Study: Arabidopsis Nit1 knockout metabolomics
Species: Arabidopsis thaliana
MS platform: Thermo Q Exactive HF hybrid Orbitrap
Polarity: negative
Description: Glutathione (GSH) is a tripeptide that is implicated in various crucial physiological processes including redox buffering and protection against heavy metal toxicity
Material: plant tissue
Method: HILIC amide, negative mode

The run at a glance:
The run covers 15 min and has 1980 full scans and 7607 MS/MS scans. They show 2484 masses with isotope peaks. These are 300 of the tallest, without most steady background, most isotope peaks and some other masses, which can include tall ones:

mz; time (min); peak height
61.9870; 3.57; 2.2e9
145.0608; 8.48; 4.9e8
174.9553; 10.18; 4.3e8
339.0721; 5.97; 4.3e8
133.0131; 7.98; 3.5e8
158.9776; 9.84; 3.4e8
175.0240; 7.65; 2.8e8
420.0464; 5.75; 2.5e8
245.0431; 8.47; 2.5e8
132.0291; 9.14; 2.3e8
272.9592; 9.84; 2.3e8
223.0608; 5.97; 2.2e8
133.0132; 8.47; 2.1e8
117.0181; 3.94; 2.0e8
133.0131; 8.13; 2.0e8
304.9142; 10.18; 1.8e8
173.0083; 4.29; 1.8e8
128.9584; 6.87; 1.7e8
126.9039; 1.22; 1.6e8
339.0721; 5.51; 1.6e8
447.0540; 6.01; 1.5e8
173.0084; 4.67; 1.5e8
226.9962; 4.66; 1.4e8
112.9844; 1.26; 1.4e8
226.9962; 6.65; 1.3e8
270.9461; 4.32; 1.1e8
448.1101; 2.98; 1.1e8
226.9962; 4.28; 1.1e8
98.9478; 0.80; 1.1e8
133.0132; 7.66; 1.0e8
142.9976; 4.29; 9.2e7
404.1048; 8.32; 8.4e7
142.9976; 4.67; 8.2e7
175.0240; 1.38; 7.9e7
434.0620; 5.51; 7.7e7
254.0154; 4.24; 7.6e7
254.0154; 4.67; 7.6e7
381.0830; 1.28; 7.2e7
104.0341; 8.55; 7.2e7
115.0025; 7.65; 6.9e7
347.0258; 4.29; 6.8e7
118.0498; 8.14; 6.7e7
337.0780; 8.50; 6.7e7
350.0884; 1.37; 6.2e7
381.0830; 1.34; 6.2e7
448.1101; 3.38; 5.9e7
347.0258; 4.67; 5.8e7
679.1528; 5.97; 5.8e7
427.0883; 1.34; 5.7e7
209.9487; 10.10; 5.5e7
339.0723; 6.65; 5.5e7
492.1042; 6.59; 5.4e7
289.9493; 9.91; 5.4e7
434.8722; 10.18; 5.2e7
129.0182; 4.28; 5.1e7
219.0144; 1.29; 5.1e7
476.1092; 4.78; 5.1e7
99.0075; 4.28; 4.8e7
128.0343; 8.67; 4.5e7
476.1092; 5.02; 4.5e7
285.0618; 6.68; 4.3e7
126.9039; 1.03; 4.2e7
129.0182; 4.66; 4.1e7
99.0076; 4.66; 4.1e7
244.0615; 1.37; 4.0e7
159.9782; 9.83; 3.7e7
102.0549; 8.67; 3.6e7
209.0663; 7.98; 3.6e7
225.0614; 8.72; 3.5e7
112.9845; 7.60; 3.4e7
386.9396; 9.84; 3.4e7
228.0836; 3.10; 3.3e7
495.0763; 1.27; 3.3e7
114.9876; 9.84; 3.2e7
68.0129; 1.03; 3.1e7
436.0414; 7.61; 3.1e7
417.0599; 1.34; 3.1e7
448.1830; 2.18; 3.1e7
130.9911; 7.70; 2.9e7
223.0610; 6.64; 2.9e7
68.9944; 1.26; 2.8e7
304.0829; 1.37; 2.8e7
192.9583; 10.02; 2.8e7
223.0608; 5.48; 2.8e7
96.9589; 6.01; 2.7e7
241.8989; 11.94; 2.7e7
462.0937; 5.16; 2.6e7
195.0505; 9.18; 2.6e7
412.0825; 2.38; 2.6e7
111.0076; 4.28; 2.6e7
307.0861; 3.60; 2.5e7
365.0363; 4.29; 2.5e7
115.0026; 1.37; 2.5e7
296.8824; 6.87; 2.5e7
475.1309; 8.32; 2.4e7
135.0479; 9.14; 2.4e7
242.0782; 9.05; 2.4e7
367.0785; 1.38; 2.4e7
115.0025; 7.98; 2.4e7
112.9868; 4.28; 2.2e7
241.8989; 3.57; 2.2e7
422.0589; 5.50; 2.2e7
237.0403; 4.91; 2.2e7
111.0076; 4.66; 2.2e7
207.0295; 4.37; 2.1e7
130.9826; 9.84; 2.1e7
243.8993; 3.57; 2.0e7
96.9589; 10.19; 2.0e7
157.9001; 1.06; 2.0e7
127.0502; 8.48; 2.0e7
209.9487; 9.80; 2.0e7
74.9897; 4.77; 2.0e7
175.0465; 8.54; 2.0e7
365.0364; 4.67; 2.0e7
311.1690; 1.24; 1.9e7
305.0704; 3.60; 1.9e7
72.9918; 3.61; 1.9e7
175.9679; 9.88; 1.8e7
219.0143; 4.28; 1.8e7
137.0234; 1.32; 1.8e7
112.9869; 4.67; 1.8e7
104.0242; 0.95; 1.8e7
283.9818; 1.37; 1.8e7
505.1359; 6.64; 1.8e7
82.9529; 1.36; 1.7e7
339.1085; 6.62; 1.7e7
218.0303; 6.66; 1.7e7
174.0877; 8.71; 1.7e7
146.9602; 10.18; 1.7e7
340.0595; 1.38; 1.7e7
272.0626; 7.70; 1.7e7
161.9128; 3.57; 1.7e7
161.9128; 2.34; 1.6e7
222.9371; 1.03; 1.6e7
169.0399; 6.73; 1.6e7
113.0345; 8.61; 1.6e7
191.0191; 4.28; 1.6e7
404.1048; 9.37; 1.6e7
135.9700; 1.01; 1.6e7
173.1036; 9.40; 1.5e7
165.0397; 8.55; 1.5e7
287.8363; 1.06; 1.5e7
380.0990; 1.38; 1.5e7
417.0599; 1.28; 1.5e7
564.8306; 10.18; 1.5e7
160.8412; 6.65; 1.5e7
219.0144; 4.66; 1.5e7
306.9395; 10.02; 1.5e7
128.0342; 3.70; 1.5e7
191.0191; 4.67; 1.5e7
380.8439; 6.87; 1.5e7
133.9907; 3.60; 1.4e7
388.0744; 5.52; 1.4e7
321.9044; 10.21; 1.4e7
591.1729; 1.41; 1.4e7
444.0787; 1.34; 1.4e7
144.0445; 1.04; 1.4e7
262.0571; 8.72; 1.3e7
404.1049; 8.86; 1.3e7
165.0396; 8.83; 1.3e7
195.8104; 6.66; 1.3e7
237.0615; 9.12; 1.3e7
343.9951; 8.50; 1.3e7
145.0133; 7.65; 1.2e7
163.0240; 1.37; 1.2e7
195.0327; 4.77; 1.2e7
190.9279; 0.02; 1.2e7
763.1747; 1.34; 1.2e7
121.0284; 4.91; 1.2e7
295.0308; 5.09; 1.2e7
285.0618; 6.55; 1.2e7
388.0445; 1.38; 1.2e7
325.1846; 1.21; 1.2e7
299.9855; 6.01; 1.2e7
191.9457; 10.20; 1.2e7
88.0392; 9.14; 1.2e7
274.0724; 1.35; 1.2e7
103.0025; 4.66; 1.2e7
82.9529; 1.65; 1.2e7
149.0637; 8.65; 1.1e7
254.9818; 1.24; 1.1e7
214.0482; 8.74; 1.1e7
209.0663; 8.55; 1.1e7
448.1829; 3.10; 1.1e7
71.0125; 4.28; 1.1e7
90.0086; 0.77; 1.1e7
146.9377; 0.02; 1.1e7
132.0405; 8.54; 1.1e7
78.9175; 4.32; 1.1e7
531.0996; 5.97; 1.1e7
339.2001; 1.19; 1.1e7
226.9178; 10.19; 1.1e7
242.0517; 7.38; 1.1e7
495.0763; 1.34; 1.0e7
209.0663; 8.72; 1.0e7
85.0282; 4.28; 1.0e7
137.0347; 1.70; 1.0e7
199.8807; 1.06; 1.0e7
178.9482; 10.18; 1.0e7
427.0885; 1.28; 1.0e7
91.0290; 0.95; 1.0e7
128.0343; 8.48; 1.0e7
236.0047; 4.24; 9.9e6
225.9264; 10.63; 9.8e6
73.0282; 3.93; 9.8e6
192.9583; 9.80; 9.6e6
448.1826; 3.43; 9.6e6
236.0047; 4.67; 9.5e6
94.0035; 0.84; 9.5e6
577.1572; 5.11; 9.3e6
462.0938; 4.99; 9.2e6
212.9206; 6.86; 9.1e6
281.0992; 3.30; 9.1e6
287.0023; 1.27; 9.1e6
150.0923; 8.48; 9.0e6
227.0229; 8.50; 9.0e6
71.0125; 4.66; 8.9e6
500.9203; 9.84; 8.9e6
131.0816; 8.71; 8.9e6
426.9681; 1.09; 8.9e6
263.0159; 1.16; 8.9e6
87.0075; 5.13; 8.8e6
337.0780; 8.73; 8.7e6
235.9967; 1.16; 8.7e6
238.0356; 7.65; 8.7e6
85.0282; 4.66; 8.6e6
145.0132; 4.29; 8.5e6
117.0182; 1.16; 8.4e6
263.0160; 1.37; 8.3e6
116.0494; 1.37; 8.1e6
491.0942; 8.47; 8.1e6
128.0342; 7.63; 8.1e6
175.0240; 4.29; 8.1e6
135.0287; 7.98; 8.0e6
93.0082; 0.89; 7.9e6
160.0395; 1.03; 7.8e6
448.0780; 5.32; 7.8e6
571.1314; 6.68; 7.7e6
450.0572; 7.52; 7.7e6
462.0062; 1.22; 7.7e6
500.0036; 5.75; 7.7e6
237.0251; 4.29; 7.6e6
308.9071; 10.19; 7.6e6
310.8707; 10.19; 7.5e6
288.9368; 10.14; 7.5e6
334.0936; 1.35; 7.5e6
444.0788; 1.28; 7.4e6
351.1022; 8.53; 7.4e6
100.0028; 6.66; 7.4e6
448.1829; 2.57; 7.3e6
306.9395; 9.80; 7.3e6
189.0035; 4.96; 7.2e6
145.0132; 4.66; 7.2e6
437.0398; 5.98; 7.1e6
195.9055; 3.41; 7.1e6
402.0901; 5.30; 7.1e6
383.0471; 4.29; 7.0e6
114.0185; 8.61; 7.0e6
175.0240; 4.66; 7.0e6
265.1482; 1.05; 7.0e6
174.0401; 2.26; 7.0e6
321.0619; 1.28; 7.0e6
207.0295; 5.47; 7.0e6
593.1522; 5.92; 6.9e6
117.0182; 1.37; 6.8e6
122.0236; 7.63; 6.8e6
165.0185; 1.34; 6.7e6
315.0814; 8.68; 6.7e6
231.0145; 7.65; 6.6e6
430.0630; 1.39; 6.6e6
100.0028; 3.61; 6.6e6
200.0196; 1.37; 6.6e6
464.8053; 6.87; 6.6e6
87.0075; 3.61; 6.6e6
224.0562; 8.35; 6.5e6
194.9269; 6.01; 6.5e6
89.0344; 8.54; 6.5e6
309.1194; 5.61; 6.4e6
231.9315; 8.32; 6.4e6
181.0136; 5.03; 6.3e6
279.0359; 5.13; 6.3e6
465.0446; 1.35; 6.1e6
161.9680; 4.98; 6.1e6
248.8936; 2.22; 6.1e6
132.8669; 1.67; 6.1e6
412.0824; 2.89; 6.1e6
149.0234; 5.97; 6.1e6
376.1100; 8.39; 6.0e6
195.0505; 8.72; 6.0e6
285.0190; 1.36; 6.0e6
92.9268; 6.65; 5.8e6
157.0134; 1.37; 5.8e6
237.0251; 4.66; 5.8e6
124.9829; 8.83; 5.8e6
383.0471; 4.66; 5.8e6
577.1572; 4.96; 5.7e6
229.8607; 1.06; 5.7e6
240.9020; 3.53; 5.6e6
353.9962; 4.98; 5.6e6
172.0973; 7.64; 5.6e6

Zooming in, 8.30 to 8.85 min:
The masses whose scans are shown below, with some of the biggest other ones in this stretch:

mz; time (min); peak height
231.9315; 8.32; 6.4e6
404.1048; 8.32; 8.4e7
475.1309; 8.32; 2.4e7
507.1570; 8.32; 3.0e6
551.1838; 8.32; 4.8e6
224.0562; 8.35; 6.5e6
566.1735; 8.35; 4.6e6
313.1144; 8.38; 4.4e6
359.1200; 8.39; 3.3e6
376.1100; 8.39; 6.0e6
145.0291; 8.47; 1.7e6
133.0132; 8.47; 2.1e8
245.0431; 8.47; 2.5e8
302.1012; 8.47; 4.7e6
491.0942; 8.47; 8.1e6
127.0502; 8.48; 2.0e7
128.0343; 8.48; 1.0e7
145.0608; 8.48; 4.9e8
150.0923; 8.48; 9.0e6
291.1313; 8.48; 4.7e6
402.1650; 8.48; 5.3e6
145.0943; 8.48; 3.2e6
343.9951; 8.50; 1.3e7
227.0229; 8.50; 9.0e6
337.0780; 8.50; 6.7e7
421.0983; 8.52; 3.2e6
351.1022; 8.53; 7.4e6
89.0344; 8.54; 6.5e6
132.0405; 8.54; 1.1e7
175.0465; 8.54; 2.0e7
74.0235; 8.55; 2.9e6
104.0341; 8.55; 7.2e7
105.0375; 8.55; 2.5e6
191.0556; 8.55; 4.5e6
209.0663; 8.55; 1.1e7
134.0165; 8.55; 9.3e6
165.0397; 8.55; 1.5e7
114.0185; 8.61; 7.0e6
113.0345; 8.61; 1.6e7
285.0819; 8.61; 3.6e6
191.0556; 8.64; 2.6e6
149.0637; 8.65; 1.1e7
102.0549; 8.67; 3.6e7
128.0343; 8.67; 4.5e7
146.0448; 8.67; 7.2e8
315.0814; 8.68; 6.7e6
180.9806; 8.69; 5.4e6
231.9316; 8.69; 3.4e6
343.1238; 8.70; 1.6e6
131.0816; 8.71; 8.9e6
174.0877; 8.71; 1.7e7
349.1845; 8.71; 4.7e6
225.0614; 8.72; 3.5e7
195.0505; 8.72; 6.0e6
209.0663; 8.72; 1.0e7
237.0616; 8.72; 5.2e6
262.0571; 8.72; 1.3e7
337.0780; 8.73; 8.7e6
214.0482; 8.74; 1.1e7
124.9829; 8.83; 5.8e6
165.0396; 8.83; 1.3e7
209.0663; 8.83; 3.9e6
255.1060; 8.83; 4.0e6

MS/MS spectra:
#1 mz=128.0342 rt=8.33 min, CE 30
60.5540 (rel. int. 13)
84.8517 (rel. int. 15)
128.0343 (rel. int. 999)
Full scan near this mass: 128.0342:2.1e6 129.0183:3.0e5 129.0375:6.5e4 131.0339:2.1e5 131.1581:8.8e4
Ion formula probably C5H6NO3-. A better scan would help confirm this.

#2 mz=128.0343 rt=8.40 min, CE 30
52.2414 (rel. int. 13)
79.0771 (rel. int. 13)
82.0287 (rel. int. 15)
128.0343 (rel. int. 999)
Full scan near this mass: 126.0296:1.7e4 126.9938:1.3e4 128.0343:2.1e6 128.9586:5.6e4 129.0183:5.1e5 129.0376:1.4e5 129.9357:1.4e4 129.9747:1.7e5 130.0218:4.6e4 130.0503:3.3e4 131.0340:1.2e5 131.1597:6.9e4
Ion formula probably C5H6NO3-. A better scan would help confirm this.

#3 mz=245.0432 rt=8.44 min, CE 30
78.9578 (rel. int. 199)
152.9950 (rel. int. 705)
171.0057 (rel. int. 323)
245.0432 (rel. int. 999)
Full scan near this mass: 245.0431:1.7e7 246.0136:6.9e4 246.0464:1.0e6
Ranked ion formulas (unconfirmed): C6H14O8P- 0.87. Top candidate: [M-H]- of C6H15O8P. Under C6H14O8P-: assigned product ions: 171.0057 C3H8O6P-, 152.9950 C3H6O5P-, 78.9578 O3P-. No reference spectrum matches.

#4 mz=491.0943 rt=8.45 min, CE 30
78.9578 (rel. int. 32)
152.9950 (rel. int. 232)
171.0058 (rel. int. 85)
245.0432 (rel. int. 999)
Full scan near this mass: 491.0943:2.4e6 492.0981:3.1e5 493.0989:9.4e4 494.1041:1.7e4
Ion formula probably C12H29O16P2-.

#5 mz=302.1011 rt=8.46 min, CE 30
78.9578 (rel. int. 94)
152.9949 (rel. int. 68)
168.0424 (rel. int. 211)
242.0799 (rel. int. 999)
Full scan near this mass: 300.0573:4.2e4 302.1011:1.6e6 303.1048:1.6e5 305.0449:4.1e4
The ion is C9H21NO8P-.

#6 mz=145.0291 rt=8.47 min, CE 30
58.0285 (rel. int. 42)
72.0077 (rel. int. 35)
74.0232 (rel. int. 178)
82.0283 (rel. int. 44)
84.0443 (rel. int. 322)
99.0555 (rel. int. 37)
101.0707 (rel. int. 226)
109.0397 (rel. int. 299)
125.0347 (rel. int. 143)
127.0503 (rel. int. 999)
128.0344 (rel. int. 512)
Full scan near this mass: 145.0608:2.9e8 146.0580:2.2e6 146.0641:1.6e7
No confident formula. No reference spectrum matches. The spectrum may be mixed.

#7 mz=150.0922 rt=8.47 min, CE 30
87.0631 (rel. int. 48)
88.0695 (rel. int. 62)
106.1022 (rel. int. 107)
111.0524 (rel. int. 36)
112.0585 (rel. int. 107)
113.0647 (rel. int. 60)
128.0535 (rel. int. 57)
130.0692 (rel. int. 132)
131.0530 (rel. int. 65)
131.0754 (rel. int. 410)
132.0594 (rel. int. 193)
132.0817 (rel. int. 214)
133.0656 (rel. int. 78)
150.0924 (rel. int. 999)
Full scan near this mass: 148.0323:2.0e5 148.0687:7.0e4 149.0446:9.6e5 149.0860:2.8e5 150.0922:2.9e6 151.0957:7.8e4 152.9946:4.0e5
Mass differences fit CO2 to 106.1022. No confident formula. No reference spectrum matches.

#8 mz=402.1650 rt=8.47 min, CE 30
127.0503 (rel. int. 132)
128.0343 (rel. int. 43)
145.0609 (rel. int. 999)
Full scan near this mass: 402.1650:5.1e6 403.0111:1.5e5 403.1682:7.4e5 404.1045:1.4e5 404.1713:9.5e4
Ranked ion formulas (unconfirmed): C20H24N3O6- 0.09. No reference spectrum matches.

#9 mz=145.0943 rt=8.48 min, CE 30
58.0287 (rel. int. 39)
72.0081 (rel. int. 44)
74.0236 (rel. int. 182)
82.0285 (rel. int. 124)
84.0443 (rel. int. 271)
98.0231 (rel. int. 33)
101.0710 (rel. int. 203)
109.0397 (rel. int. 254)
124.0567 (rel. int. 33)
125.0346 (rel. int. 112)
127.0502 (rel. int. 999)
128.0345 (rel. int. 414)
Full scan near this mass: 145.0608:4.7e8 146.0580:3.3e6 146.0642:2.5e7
No confident formula. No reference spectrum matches. The spectrum may be mixed.

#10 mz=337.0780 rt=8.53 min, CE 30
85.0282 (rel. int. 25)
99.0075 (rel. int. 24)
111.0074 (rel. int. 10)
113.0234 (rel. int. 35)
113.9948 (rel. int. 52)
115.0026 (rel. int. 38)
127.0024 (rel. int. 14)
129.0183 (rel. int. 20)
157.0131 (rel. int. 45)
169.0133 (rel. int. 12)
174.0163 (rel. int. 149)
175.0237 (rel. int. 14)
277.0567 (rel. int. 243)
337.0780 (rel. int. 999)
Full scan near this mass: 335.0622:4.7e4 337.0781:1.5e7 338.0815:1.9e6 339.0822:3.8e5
Mass differences fit C6H12O6 to 157.0131. Ranked ion formulas (unconfirmed): C13H13N4O7- 0.25; C13H21O6S2- 0.13. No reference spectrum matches.

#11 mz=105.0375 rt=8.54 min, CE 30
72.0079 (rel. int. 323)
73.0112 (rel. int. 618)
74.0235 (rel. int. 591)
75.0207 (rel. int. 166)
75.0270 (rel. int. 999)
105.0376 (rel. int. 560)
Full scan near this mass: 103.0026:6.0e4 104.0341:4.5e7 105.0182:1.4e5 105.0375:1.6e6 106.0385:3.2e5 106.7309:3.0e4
Mass differences fit CH2O to 75.0270, CH4O to 73.0112. No confident formula. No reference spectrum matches.

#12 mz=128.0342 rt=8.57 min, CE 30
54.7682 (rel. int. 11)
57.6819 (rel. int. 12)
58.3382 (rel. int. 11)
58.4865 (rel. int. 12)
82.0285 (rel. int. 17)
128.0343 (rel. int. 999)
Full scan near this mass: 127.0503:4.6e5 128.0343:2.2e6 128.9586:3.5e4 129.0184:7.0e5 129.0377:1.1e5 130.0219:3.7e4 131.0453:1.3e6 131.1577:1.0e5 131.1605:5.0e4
The ion is C5H6NO3-. A better scan would help confirm this.

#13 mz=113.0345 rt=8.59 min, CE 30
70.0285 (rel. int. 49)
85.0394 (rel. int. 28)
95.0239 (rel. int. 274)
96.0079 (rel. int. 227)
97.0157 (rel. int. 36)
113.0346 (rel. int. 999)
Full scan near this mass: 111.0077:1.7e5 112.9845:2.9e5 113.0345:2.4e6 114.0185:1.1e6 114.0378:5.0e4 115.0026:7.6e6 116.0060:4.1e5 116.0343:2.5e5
Ion C4H5N2O2-, likely [M-H]- of C4H6N2O2; structure open. Confidence 0.88.
Candidates for C4H6N2O2 [M-H]-, with the chance of each:
  3-amino-5-hydroxy-3,4-dihydropyrrol-2-one, NC1CC(O)=NC1=O: 14%
  1,6-dihydropyrimidine-2,6-diol, OC1=NC=CC(O)N1: 5%
  2,5-Diketopiperazine, OC1=NCC(O)=NC1: 4%
  none of these: 77%
Fragment ions:
  70.0285 C3H4NO- loss of HNCO
  85.0394 C3H5N2O- loss of CO
  95.0239 C4H3N2O- loss of H2O
  96.0079 C4H2NO2- loss of NH3
  97.0157 C4H3NO2-•
  113.0346 precursor

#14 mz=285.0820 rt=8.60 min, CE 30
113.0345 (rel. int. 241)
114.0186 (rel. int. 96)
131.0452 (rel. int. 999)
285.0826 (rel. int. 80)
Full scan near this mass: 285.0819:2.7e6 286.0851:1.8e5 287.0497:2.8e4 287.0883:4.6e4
Ion C10H13N4O6-, likely [M-H]- of C10H14N4O6; structure open. Confidence 0.74.
Fragment ions:
  113.0345 C4H5N2O2-
  114.0186 C4H4NO3-
  131.0452 C4H7N2O3-
  285.0826 precursor

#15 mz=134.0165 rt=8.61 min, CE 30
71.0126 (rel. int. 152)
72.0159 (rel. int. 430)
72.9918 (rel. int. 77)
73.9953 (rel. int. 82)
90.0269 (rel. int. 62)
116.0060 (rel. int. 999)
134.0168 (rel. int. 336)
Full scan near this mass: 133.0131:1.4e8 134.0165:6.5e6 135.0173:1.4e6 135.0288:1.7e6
Ion formula probably C4H5O5-. The selected precursor is its M+1 isotope peak.

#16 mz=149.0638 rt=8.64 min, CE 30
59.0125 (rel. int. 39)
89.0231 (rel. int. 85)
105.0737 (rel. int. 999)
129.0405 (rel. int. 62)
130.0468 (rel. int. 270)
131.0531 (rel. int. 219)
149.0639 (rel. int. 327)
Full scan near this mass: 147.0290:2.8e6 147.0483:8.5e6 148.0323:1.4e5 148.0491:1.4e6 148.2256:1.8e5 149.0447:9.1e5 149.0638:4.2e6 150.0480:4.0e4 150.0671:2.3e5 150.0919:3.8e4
Mass differences fit H2O to 131.0531, CO2 to 105.0737. Ranked ion formulas (unconfirmed): C6H13O2S- 0.78. Top candidate: [M-H]- of C6H14O2S. Under C6H13O2S-: fragments: 131.0531 C6H11OS-, 105.0737 C5H13S-. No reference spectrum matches.

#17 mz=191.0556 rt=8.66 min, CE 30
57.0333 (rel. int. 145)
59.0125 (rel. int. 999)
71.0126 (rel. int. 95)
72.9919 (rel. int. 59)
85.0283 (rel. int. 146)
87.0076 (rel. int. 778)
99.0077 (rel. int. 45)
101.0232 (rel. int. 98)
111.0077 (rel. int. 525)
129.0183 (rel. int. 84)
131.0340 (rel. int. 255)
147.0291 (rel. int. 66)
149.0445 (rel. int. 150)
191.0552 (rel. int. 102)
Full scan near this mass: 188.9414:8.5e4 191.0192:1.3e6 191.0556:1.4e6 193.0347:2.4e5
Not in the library, but it fragments like Ascorbic acid (O=C1OC(C(O)CO)C(O)=C1O) offset by +16.0313 = +CH4. Ion C7H11O6-, neutral C7H12O6. The scaffold is a hypothesis.
Fragment ions:
  57.0333 C3H5O-
  59.0125 C2H3O2-
  71.0126 C3H3O2-
  72.9919 C2HO3-
  85.0283 C4H5O2-
  87.0076 C3H3O3-
  99.0077 C4H3O3- loss of C3H8O3
  131.0340 C5H7O4- loss of C2H4O2
  191.0552 precursor

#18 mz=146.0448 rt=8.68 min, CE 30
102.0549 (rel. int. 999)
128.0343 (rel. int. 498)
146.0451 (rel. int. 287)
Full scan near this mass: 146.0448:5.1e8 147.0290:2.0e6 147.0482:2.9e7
Ion C5H8NO4-, likely [M-H]- of C5H9NO4; structure open. Confidence 0.78.
Candidates for C5H9NO4 [M-H]-, with the chance of each:
  glutamic acid, NC(CCC(=O)O)C(=O)O: 21%
  threo-beta-Methylaspartic acid, CC(C(=O)O)C(N)C(=O)O: 5%
  none of these: 74%
Fragment ions:
  102.0549 C4H8NO2- loss of CO2
  128.0343 C5H6NO3- loss of H2O
  146.0451 precursor

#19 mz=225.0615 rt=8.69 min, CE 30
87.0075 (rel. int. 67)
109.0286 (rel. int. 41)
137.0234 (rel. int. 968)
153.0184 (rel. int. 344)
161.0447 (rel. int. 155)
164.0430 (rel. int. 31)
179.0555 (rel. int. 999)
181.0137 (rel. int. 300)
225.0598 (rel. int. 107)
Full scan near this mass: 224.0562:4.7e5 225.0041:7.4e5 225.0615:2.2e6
The ion is C7H13O8-. Confidence 1.00. Class: Organooxygen compounds.
Fragment ions:
  87.0075 C3H3O3-
  109.0286 C6H5O2-
  153.0184 C7H5O4-
  161.0447 C6H9O5- loss of CH2O2 + H2O
  179.0555 C6H11O6- loss of CH2O2
  225.0598 precursor

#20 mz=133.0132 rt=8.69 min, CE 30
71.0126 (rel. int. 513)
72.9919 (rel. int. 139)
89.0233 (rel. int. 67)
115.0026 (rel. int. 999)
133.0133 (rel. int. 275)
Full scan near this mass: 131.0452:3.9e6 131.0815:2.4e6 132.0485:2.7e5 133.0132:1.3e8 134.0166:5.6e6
The ion is C4H5O5-. Confidence 0.92.
Fragment ions:
  71.0126 C3H3O2- loss of CH2O3
  72.9919 C2HO3- loss of C2H4O2
  89.0233 C3H5O3- loss of CO2
  115.0026 C4H3O4- loss of H2O
  133.0133 precursor

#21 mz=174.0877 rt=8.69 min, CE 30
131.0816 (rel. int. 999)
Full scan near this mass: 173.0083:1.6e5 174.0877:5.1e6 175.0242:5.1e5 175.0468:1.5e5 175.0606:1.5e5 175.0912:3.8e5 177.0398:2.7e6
[M-H]- of C6H13N3O3, probably Citrulline, NC(=O)NCCCC(N)C(=O)O. Confidence 0.78. Class: Carboxylic acids and derivatives.
Candidates for C6H13N3O3 [M-H]-, with the chance of each:
  Citrulline, NC(=O)NCCCC(N)C(=O)O: 78%
  none of these: 22%
Fragment ions:
  131.0816 C5H11N2O2- loss of HNCO

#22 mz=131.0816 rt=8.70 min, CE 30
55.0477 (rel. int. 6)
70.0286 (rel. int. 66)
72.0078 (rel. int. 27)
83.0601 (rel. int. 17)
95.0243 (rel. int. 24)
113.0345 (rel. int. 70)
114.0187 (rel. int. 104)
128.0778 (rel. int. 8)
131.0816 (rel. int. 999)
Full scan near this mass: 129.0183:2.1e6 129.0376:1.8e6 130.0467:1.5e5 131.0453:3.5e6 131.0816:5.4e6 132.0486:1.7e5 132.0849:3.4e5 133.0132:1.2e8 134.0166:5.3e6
Comes out with scan 21, which has this ion among its fragments, so it may be a piece formed before the scan. From this scan alone: The ion is C5H11N2O2-.

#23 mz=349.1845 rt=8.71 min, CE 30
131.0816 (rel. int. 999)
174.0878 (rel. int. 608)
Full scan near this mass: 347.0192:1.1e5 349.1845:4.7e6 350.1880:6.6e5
Ion formula probably C12H25N6O6-. Confidence 0.89.
Fragment ions:
  131.0816 C5H11N2O2-
  174.0878 C6H12N3O3-

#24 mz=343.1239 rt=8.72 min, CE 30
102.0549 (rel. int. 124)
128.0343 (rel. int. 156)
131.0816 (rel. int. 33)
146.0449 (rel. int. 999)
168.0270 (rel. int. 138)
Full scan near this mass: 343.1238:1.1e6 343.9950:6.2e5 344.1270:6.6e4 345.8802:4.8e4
Ranked ion formulas (unconfirmed): C13H19N4O7- 0.13. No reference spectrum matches.

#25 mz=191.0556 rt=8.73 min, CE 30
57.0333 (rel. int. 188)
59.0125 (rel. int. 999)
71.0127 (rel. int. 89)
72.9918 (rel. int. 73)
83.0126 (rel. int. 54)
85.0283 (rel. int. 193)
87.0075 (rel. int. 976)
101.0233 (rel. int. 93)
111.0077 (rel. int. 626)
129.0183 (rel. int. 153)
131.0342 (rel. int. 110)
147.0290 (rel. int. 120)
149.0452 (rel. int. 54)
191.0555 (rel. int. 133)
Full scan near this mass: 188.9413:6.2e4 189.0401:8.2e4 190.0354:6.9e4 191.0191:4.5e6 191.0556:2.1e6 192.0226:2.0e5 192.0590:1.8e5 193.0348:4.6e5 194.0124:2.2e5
The ion is C7H11O6-. Confidence 0.95.
Fragment ions:
  57.0333 C3H5O-
  59.0125 C2H3O2-
  71.0127 C3H3O2-
  72.9918 C2HO3-
  83.0126 C4H3O2-
  85.0283 C4H5O2-
  87.0075 C3H3O3-
  101.0233 C4H5O3- loss of C3H6O3
  111.0077 C5H3O3-
  129.0183 C5H5O4- loss of C2H6O2
  131.0342 C5H7O4- loss of C2H4O2
  147.0290 C5H7O5- loss of C2H4O
  149.0452 C5H9O5- loss of C2H2O
  191.0555 precursor

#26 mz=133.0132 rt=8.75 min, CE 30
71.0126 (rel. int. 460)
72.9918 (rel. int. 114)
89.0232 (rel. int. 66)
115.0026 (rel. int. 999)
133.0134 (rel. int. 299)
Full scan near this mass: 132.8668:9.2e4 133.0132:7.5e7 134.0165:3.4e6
The ion is C4H5O5-. Confidence 0.92.
Fragment ions:
  71.0126 C3H3O2- loss of CH2O3
  72.9918 C2HO3- loss of C2H4O2
  89.0232 C3H5O3- loss of CO2
  115.0026 C4H3O4- loss of H2O
  133.0134 precursor

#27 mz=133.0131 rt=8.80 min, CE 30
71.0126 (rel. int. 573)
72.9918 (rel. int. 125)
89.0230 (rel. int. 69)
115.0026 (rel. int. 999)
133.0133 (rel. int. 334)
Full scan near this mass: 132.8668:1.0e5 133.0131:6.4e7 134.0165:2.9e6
The ion is C4H5O5-. Confidence 0.92.
Fragment ions:
  71.0126 C3H3O2- loss of CH2O3
  72.9918 C2HO3- loss of C2H4O2
  89.0230 C3H5O3- loss of CO2
  115.0026 C4H3O4- loss of H2O
  133.0133 precursor

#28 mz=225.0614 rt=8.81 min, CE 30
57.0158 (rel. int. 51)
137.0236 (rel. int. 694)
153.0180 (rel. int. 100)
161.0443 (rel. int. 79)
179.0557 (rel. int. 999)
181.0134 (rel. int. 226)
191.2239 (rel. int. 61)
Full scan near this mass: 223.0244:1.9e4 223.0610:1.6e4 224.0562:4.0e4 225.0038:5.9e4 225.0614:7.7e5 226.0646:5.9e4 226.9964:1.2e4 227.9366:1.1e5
The ion is C7H13O8-. Confidence 1.00. Class: Organooxygen compounds.
Fragment ions:
  153.0180 C7H5O4-
  161.0443 C6H9O5- loss of CH2O2 + H2O
  179.0557 C6H11O6- loss of CH2O2

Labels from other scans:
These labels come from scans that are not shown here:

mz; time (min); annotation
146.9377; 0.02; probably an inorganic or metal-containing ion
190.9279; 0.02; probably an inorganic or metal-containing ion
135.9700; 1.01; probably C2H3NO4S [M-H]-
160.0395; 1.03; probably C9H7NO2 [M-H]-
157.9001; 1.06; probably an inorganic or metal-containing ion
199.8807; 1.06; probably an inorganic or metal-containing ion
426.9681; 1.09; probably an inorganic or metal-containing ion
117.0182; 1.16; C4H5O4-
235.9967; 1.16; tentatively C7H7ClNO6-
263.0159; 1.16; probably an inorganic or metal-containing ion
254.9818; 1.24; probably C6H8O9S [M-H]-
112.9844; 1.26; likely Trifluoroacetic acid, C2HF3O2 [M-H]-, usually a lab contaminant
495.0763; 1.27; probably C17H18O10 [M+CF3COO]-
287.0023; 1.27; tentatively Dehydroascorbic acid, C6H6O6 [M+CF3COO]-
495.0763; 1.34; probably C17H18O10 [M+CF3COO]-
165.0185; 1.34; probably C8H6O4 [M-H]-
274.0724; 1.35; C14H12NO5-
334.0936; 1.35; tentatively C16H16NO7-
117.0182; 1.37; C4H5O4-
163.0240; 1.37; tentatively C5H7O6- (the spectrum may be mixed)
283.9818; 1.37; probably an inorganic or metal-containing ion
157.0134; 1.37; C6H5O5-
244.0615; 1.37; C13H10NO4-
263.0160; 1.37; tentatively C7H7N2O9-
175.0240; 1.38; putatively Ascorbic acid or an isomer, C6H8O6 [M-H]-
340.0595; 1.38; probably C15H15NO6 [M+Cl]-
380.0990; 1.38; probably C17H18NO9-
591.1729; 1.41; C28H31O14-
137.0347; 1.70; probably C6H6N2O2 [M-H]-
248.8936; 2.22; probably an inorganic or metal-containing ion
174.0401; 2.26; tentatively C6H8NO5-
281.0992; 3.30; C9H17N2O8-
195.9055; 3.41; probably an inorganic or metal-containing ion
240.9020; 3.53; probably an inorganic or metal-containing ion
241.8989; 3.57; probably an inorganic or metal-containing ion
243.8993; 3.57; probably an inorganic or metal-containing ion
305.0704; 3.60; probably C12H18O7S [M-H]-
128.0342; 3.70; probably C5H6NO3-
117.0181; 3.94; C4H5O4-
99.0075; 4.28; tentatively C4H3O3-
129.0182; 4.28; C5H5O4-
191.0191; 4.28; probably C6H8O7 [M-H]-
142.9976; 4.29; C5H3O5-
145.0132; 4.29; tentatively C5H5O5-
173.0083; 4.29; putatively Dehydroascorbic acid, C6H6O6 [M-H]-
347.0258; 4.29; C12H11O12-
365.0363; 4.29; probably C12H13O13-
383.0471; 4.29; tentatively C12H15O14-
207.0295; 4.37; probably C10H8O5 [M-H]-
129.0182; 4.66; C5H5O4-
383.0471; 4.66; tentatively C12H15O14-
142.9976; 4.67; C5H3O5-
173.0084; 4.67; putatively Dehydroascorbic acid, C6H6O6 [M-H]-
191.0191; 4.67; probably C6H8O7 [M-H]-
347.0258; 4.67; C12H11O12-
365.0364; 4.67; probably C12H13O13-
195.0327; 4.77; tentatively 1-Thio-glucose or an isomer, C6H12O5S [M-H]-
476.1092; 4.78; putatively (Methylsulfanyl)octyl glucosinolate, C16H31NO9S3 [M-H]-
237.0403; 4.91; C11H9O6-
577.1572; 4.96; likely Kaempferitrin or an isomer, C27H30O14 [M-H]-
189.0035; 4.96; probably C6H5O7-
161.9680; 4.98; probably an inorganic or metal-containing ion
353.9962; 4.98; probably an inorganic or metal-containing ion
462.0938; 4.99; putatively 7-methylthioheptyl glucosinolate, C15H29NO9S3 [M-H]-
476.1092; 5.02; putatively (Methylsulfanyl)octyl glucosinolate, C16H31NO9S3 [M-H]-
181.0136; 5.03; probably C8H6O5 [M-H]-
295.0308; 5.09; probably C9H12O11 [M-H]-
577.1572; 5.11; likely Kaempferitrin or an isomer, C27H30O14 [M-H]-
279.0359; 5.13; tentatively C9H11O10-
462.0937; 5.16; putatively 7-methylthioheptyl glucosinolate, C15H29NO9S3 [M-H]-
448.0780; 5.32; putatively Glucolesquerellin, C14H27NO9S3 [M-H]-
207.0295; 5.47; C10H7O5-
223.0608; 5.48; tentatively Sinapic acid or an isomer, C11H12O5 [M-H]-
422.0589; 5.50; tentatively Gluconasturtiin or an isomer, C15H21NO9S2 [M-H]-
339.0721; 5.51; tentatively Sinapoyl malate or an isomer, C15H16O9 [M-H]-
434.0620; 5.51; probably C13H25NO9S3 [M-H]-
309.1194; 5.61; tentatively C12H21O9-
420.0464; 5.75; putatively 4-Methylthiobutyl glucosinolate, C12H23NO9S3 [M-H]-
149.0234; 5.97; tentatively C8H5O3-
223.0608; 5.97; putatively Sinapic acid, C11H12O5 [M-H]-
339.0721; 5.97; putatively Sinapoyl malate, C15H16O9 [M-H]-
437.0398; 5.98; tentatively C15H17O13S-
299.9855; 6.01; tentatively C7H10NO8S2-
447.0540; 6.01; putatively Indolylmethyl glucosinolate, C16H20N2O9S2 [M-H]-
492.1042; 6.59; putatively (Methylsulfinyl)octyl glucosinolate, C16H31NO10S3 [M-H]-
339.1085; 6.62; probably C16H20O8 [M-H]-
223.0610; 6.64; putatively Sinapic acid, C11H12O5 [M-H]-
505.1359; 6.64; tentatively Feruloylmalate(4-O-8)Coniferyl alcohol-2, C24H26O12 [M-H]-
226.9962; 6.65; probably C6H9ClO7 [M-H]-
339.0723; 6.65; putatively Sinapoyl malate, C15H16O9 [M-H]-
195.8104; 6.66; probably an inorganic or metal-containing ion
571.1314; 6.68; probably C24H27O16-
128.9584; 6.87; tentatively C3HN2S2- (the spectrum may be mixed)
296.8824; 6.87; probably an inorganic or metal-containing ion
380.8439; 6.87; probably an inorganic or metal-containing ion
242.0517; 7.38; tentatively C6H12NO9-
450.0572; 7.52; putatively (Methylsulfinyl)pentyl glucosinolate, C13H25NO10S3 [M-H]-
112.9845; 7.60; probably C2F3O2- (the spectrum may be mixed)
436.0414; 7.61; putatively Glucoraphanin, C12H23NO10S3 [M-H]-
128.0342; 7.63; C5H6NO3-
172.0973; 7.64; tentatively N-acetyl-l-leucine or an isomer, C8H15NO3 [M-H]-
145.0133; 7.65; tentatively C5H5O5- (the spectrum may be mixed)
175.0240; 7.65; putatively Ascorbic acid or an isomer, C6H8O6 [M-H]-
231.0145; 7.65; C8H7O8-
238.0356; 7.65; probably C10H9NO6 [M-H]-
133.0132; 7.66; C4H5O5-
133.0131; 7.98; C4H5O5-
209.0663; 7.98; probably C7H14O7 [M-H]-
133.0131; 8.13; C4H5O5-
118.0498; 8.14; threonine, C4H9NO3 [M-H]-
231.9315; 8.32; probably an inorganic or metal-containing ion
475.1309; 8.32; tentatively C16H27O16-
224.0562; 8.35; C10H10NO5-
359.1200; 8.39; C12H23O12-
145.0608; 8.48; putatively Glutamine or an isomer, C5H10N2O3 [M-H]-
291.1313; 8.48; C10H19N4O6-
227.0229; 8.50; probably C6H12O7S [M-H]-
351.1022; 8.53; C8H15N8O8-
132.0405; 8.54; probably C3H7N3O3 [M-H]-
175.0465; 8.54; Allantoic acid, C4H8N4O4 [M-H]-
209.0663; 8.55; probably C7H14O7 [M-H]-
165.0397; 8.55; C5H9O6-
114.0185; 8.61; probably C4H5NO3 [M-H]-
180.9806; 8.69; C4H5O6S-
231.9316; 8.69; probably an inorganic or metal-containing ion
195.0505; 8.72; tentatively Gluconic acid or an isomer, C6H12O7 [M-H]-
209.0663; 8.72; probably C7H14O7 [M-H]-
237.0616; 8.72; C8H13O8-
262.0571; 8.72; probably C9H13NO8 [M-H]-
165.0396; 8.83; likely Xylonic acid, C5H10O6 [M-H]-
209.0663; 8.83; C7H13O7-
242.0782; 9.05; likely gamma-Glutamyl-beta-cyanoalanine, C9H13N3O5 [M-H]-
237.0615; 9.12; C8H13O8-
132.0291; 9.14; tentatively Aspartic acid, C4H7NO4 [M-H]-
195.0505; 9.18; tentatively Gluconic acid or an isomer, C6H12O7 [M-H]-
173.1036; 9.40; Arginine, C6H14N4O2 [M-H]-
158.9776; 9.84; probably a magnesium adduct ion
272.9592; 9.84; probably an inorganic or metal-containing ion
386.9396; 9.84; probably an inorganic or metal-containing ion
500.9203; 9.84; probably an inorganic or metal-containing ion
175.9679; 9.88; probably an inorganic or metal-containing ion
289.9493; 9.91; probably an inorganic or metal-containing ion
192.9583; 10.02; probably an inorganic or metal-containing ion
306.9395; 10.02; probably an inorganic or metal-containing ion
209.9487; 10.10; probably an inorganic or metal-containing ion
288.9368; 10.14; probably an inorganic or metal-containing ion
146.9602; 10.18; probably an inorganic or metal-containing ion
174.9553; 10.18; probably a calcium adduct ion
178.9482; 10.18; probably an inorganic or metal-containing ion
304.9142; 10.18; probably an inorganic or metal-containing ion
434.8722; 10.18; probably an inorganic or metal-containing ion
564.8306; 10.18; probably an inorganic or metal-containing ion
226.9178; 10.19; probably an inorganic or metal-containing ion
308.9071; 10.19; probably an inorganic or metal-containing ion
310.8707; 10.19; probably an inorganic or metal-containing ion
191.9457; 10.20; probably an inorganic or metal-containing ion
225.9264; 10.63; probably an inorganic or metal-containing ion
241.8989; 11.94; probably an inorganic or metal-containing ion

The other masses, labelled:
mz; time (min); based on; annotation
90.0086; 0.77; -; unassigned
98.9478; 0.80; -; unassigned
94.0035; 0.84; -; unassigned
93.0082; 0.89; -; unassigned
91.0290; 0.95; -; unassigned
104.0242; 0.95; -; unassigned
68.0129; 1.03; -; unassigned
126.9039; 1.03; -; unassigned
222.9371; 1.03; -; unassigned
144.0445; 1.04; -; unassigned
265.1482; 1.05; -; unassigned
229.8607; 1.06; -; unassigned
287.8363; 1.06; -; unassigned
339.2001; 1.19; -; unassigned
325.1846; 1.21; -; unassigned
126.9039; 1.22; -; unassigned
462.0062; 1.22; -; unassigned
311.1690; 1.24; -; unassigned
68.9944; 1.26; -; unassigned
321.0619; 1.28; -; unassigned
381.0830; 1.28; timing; probably [M-H]- of the molecule that gives 495.0763 (C17H18O10)
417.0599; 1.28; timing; probably [M+Cl]- of the molecule that gives 495.0763 (C17H18O10)
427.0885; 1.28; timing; probably [M+HCOO]- of the molecule that gives 495.0763 (C17H18O10)
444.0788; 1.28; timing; probably [M+NO3]- of the molecule that gives 495.0763 (C17H18O10)
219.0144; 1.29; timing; probably [M+HCOO]- of the molecule that gives 287.0023 (tentatively Dehydroascorbic acid)
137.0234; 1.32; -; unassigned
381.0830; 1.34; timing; probably [M-H]- of the molecule that gives 495.0763 (C17H18O10)
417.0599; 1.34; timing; probably [M+Cl]- of the molecule that gives 495.0763 (C17H18O10)
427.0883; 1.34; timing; probably [M+HCOO]- of the molecule that gives 495.0763 (C17H18O10)
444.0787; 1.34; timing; probably [M+NO3]- of the molecule that gives 495.0763 (C17H18O10)
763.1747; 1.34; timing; probably [2M-H]- of the molecule that gives 495.0763 (C17H18O10)
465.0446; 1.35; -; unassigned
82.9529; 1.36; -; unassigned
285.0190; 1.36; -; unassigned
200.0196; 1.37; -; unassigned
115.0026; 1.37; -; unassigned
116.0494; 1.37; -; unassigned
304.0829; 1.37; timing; probably [M-H]- of the molecule that gives 340.0595 (C15H15NO6)
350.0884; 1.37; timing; probably [M+HCOO]- of the molecule that gives 340.0595 (C15H15NO6)
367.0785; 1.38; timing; probably [M+NO3]- of the molecule that gives 340.0595 (C15H15NO6)
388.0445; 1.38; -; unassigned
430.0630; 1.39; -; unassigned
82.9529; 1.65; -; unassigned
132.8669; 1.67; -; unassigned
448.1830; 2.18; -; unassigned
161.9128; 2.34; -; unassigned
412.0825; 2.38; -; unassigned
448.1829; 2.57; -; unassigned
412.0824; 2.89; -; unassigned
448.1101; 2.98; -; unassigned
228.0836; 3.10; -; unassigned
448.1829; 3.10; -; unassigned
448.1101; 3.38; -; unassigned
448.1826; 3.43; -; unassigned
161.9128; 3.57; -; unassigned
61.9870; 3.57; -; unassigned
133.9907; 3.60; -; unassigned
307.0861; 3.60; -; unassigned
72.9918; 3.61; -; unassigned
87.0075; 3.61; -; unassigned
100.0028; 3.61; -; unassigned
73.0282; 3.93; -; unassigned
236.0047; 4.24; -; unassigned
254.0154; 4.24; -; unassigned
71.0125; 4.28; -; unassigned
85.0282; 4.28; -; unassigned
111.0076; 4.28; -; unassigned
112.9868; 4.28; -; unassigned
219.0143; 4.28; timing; probably [M+HCOO]- of the molecule that gives 173.0083 (putatively Dehydroascorbic acid)
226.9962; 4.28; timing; probably [M+Cl]- of the molecule that gives 191.0191 (C6H8O7)
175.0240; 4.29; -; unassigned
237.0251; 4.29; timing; probably [M+HCOO]- of the molecule that gives 191.0191 (C6H8O7)
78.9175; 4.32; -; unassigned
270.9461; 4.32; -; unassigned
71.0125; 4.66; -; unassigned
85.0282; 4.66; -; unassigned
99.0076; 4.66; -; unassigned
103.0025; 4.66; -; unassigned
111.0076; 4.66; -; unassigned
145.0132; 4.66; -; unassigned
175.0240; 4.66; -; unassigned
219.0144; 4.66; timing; probably [M+HCOO]- of the molecule that gives 173.0084 (putatively Dehydroascorbic acid)
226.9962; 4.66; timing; probably [M+Cl]- of the molecule that gives 191.0191 (C6H8O7)
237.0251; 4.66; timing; probably [M+HCOO]- of the molecule that gives 191.0191 (C6H8O7)
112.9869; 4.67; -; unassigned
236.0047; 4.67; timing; probably [M+NO3]- of the molecule that gives 173.0084 (putatively Dehydroascorbic acid)
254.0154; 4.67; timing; probably [M+NO3]- of the molecule that gives 191.0191 (C6H8O7)
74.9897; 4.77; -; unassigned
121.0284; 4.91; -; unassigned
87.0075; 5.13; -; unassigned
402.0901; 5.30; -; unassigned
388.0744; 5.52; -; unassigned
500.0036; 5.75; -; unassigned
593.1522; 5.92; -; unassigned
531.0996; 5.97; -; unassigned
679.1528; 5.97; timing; probably [2M-H]- of the molecule that gives 339.0721 (putatively Sinapoyl malate)
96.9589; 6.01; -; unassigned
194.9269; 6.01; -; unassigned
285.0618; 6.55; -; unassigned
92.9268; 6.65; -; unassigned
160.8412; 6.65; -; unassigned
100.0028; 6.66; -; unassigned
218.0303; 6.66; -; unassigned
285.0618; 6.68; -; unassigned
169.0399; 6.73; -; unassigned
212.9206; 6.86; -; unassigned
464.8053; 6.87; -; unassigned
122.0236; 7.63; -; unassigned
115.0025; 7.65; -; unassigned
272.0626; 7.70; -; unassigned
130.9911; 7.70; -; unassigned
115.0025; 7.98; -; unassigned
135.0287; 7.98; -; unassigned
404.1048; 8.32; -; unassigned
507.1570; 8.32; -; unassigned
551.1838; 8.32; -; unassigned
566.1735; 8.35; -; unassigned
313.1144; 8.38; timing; probably [M-H]- of the molecule that gives 359.1200 (C11H22O10)
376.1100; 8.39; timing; probably [M+NO3]- of the molecule that gives 359.1200 (C11H22O10)
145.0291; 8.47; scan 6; unassigned
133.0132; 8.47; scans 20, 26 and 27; C4H5O5-
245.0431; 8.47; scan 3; unassigned
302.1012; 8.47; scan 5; probably C9H21NO8P-
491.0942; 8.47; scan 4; tentatively C12H29O16P2-
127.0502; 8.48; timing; probably [M-H-H2O]- of the molecule that gives 145.0608 (putatively Glutamine or an isomer)
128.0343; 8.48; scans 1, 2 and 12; tentatively C5H6NO3-
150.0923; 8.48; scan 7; unassigned
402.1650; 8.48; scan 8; unassigned
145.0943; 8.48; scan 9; unassigned
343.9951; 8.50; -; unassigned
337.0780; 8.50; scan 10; unassigned
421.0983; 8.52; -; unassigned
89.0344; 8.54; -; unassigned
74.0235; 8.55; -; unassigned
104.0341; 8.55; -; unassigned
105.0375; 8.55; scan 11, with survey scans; probably an isotope peak of 104.0341
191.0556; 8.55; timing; probably [M-H-H2O]- of the molecule that gives 209.0663 (C7H14O7)
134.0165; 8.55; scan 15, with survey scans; probably an isotope peak of 133.0132
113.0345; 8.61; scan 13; probably C4H6N2O2 [M-H]-
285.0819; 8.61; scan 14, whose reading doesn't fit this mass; unassigned
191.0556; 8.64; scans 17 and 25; C7H11O6-
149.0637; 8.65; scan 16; unassigned
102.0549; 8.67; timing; probably an in-source fragment of the molecule that gives 146.0448 (C5H9NO4)
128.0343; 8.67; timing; probably [M-H-H2O]- of the molecule that gives 146.0448 (C5H9NO4)
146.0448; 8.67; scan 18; probably C5H9NO4 [M-H]-
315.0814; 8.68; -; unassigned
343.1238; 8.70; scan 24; unassigned
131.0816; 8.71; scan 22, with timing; C5H11N2O2-, probably an in-source fragment of the molecule that gives 174.0877 (likely Citrulline)
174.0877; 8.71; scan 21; likely Citrulline, C6H13N3O3 [M-H]-
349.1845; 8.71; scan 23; tentatively C12H25N6O6-
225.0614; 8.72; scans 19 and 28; C7H13O8-
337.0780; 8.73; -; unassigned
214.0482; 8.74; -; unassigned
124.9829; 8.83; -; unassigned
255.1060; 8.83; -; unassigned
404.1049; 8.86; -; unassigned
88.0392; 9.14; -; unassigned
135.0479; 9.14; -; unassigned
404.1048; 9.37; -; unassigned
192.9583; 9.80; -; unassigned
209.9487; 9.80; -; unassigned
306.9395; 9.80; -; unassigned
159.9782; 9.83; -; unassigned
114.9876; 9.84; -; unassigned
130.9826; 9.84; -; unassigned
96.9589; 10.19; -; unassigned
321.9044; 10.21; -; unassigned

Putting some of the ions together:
- At 1.27 min, 5 masses probably come from one molecule, C17H18O10: 495.0763 [M+CF3COO]-, 381.0830 [M-H]-, 427.0885 [M+HCOO]-, 417.0599 [M+Cl]- and 444.0788 [M+NO3]-.
- At 1.27 min, 2 masses probably come from one molecule, tentatively Dehydroascorbic acid (C6H6O6): 287.0023 [M+CF3COO]- and 219.0144 [M+HCOO]-.
- At 1.34 min, 6 masses probably come from one molecule, C17H18O10: 495.0763 [M+CF3COO]-, 381.0830 [M-H]-, 427.0883 [M+HCOO]-, 417.0599 [M+Cl]-, 444.0787 [M+NO3]- and 763.1747 [2M-H]-.
- At 1.38 min, 4 masses probably come from one molecule, C15H15NO6: 340.0595 [M+Cl]-, 304.0829 [M-H]-, 350.0884 [M+HCOO]- and 367.0785 [M+NO3]-.
- At 4.28 min, 3 masses probably come from one molecule, C6H8O7: 191.0191 [M-H]-, 237.0251 [M+HCOO]- and 226.9962 [M+Cl]-.
- At 4.29 min, 2 masses probably come from one molecule, putatively Dehydroascorbic acid (C6H6O6): 173.0083 [M-H]- and 219.0143 [M+HCOO]-.
- At 4.67 min, 3 masses probably come from one molecule, putatively Dehydroascorbic acid (C6H6O6): 173.0084 [M-H]-, 219.0144 [M+HCOO]- and 236.0047 [M+NO3]-.
- At 4.67 min, 4 masses probably come from one molecule, C6H8O7: 191.0191 [M-H]-, 237.0251 [M+HCOO]-, 226.9962 [M+Cl]- and 254.0154 [M+NO3]-.
- At 5.97 min, 2 masses probably come from one molecule, putatively Sinapoyl malate (C15H16O9): 339.0721 [M-H]- and 679.1528 [2M-H]-.
- At 8.39 min, 3 masses probably come from one molecule, C11H22O10: 359.1200 [M+HCOO]-, 313.1144 [M-H]- and 376.1100 [M+NO3]-.
- At 8.48 min, 2 masses probably come from one molecule, putatively Glutamine or an isomer (C5H10N2O3): 145.0608 [M-H]- and 127.0502 [M-H-H2O]-.
- At 8.55 min, 2 masses probably come from one molecule, C7H14O7: 209.0663 [M-H]- and 191.0556 [M-H-H2O]-.
- At 8.67 min, 3 masses probably come from one molecule, C5H9NO4: 146.0448 [M-H]-, 128.0343 [M-H-H2O]- and 102.0549 fragment.
- At 8.71 min, 2 masses probably come from one molecule, likely Citrulline (C6H13N3O3): 174.0877 [M-H]- and 131.0816 fragment.